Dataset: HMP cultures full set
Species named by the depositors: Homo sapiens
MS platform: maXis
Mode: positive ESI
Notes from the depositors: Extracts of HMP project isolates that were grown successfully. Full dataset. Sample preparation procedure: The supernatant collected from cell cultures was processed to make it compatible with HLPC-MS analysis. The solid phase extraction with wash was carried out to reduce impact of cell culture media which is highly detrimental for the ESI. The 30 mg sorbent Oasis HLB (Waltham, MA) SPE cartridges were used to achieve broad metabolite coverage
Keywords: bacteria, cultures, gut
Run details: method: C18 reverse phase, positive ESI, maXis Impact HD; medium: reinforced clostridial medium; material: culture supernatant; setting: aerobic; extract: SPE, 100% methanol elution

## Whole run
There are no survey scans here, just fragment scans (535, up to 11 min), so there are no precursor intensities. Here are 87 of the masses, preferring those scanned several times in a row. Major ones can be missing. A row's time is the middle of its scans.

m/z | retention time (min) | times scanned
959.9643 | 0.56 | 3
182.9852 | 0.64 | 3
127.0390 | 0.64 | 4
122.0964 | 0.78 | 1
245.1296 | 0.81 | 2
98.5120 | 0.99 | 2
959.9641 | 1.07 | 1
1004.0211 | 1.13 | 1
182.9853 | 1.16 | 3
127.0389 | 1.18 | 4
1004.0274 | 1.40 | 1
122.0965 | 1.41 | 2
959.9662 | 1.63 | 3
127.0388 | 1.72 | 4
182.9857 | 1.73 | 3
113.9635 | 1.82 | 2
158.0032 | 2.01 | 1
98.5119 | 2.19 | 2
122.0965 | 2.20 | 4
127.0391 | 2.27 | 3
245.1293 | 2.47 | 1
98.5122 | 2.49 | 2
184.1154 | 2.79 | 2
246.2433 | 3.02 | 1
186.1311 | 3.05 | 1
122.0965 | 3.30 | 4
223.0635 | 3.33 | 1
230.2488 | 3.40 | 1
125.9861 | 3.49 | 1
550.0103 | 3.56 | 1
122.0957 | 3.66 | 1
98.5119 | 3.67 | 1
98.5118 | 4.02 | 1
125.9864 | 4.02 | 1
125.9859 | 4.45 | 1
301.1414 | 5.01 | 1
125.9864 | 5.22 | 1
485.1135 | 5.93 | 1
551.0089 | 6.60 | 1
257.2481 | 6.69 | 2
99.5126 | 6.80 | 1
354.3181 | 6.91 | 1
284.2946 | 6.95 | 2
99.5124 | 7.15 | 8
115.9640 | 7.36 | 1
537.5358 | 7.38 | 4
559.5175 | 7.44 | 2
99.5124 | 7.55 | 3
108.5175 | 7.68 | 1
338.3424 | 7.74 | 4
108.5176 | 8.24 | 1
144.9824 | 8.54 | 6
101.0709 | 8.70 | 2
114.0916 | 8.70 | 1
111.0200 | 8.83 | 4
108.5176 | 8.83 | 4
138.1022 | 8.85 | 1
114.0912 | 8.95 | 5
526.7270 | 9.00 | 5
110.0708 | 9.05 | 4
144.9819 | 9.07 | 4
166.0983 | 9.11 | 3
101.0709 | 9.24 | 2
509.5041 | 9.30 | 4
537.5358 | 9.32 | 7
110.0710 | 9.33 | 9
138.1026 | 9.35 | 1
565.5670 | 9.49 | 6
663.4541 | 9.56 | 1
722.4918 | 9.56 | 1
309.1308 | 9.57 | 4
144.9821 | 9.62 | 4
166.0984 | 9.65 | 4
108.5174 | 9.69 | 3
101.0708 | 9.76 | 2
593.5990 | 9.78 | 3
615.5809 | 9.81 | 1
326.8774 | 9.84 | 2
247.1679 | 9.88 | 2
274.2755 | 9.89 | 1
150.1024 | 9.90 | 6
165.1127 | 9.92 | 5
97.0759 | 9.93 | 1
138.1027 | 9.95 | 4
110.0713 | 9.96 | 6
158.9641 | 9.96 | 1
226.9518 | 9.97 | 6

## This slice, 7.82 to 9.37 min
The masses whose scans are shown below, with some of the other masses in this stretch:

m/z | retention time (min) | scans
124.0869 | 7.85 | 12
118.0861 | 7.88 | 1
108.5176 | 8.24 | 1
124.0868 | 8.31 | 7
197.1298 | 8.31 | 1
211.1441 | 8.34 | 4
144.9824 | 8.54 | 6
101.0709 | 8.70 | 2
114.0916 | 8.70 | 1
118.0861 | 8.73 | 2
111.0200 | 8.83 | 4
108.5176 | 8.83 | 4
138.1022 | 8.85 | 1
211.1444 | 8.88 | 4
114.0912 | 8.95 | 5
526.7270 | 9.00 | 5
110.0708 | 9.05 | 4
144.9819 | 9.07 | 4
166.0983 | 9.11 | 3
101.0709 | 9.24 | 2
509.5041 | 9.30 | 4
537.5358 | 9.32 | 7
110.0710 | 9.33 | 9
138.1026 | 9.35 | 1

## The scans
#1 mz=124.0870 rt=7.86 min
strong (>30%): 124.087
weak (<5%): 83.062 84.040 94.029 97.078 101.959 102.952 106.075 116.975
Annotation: Ion formula probably C6H10N3+.

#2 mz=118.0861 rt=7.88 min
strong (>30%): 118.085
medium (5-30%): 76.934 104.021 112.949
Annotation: Composition C5H12NO2+; not identified further.

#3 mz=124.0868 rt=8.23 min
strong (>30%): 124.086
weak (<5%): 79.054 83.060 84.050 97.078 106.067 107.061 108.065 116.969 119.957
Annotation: Composition C6H10N3+; not identified further.

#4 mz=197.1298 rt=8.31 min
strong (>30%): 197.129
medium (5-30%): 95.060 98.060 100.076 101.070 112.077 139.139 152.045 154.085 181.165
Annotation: Ion formula probably C10H17N2O2+. This scan alone may not settle the call. Confidence 0.56.
Assigned peaks:
197.129 = precursor
154.085 = C8H12NO2+ loss of C2H5N
101.070 = C4H9N2O+ loss of C6H8O
100.076 = C5H10NO+ loss of C5H7NO
98.060 = C5H8NO+ loss of C5H9NO
95.060 = C5H7N2+

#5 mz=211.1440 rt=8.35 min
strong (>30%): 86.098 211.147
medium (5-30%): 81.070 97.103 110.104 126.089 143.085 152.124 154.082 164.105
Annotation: Low-mass fragments fit 81.070 C6H9+.

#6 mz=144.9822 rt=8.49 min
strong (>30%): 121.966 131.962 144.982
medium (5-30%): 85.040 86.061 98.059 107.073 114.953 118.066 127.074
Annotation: Ion formula probably C2H7ClO3P+. This scan alone may not settle the call. Much of the strong signal is not assigned to this ion.

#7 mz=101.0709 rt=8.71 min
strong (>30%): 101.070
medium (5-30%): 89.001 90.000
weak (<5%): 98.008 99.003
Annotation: Ion formula probably C4H9N2O+. This scan alone may not settle the call.

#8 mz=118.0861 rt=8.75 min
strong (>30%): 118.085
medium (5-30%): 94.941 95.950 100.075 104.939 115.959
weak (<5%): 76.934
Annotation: Composition C5H12NO2+; not identified further.

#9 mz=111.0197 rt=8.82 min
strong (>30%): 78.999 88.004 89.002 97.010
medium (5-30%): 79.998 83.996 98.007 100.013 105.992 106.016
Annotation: Ion formula probably C2H8O3P+. This scan alone may not settle the call. Much of the strong signal is not assigned to this ion.

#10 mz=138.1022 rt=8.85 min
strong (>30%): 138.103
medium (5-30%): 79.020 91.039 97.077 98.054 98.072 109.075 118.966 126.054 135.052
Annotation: Ion formula probably C7H12N3+.

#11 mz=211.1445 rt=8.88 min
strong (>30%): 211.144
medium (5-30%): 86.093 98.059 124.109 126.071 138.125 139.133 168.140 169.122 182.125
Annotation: Likely formula C11H18N2O2 ([M+H]+, ion C11H19N2O2+).

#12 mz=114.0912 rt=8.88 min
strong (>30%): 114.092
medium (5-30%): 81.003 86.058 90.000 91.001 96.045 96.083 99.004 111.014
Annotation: Composition C6H12NO+; not identified further.

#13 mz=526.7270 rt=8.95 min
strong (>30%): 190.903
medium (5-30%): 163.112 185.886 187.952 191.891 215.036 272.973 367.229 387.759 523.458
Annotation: Reads as inorganic or metal-containing ion. This scan alone may not settle the call. Confidence 0.71.

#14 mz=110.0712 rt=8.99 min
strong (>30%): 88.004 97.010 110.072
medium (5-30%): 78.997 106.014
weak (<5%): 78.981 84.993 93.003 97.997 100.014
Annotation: Likely formula C5H7N3 ([M+H]+, ion C5H8N3+).

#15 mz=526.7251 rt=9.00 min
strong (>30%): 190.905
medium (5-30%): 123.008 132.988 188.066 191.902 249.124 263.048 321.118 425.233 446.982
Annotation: Reads as inorganic or metal-containing ion. This scan alone may not settle the call. Confidence 0.66.

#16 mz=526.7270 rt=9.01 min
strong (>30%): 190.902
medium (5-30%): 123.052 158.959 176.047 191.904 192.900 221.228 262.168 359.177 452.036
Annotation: Reads as inorganic or metal-containing ion. This scan alone may not settle the call. Confidence 0.74.

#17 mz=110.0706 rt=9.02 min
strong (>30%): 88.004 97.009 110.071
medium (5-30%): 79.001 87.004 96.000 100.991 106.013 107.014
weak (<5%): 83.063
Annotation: Likely formula C5H7N3 ([M+H]+, ion C5H8N3+).

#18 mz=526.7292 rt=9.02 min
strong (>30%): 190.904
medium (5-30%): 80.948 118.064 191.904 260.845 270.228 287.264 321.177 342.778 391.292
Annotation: Reads as inorganic or metal-containing ion. This scan alone may not settle the call. Confidence 0.69.

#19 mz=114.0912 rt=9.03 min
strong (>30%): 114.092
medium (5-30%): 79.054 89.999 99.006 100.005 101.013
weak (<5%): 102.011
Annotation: Composition C6H12NO+; not identified further.

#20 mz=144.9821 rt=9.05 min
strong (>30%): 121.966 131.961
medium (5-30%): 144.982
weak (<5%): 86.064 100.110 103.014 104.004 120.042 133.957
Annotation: Reads as inorganic or metal-containing ion. Confidence 0.80.

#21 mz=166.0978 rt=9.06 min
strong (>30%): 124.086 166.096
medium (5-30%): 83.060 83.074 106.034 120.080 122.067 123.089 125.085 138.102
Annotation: Ion formula probably C8H12N3O+. This scan alone may not settle the call.

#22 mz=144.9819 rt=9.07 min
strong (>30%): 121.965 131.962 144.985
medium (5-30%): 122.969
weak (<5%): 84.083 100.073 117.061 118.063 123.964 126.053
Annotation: Reads as inorganic or metal-containing ion. Confidence 0.80.

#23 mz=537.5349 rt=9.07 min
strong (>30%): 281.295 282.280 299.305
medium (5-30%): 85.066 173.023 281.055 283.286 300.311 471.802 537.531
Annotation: Likely formula C34H68N2O2 ([M+H]+, ion C34H69N2O2+). Confidence 0.77.
Structure candidates for C34H68N2O2 [M+H]+, most likely first:
N-[2-(hexadecanoylamino)ethyl]hexadecanamide, CCCCCCCCCCCCCCCC(=O)NCCNC(=O)CCCCCCCCCCCCCCC (20%)
2-hexyl-N-[2-(2-hexyldecanoylamino)ethyl]decanamide, CCCCCCCCC(CCCCCC)C(=O)NCCNC(=O)C(CCCCCC)CCCCCCCC (6%)
none of these (74%)
Assigned peaks:
537.531 = precursor
299.305 = C18H39N2O+
282.280 = C18H36NO+
281.295 = C18H37N2+

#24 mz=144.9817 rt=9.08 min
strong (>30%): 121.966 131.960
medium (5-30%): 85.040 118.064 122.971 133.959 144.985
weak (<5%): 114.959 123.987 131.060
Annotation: Reads as inorganic or metal-containing ion. Confidence 0.80.

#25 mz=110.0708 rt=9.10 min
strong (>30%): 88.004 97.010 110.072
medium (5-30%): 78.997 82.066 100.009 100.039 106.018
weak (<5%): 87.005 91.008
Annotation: Likely formula C5H7N3 ([M+H]+, ion C5H8N3+).

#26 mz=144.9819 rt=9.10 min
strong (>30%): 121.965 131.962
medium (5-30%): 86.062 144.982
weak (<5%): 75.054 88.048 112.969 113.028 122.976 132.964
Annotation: Reads as inorganic or metal-containing ion. Confidence 0.80.

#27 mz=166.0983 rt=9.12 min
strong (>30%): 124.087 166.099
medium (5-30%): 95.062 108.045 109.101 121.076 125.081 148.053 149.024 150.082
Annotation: Mass differences fit C2H2O to 124.087. Low-mass fragments fit 109.101 C8H13+, 108.045 C6H6NO+.

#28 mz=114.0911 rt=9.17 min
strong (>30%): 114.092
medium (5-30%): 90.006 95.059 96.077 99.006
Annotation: Composition C6H12NO+; not identified further.

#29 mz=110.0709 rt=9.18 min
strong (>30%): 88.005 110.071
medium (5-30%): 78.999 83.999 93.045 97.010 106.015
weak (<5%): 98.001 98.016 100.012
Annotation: Likely formula C5H7N3 ([M+H]+, ion C5H8N3+).

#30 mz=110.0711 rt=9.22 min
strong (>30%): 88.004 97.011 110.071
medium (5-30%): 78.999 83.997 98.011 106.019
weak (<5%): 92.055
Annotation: Likely formula C5H7N3 ([M+H]+, ion C5H8N3+).

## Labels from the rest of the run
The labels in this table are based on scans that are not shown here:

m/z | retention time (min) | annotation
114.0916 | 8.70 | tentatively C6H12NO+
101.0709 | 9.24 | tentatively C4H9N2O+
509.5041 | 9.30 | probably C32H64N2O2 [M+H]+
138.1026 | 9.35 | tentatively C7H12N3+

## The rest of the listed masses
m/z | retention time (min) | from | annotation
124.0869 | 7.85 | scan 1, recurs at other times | tentatively C6H10N3+ (perhaps background, or a peak's tail)
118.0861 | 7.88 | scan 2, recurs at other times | probably C5H12NO2+ (perhaps background, or a peak's tail)
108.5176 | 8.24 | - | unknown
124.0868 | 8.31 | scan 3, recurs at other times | probably C6H10N3+ (perhaps background, or a peak's tail)
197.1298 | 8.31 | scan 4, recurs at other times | tentatively C10H17N2O2+ (perhaps background, or a peak's tail)
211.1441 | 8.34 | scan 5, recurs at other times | unknown (perhaps background, or a peak's tail)
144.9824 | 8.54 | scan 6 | tentatively C2H7ClO3P+ (the spectrum may be mixed)
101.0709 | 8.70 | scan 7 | tentatively C4H9N2O+
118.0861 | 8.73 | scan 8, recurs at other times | probably C5H12NO2+ (perhaps background, or a peak's tail)
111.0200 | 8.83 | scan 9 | tentatively C2H8O3P+ (the spectrum may be mixed)
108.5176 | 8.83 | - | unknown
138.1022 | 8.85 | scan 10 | tentatively C7H12N3+
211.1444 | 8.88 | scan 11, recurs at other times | probably C11H18N2O2 [M+H]+ (perhaps background, or a peak's tail)
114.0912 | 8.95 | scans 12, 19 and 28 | probably C6H12NO+
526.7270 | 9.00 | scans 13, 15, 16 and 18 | probably an inorganic or metal-containing ion
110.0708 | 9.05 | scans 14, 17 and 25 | probably C5H7N3 [M+H]+
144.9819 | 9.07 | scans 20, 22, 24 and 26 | probably an inorganic or metal-containing ion
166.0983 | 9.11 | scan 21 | tentatively C8H12N3O+
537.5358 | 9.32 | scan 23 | probably C34H68N2O2 [M+H]+
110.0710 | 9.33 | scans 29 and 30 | probably C5H7N3 [M+H]+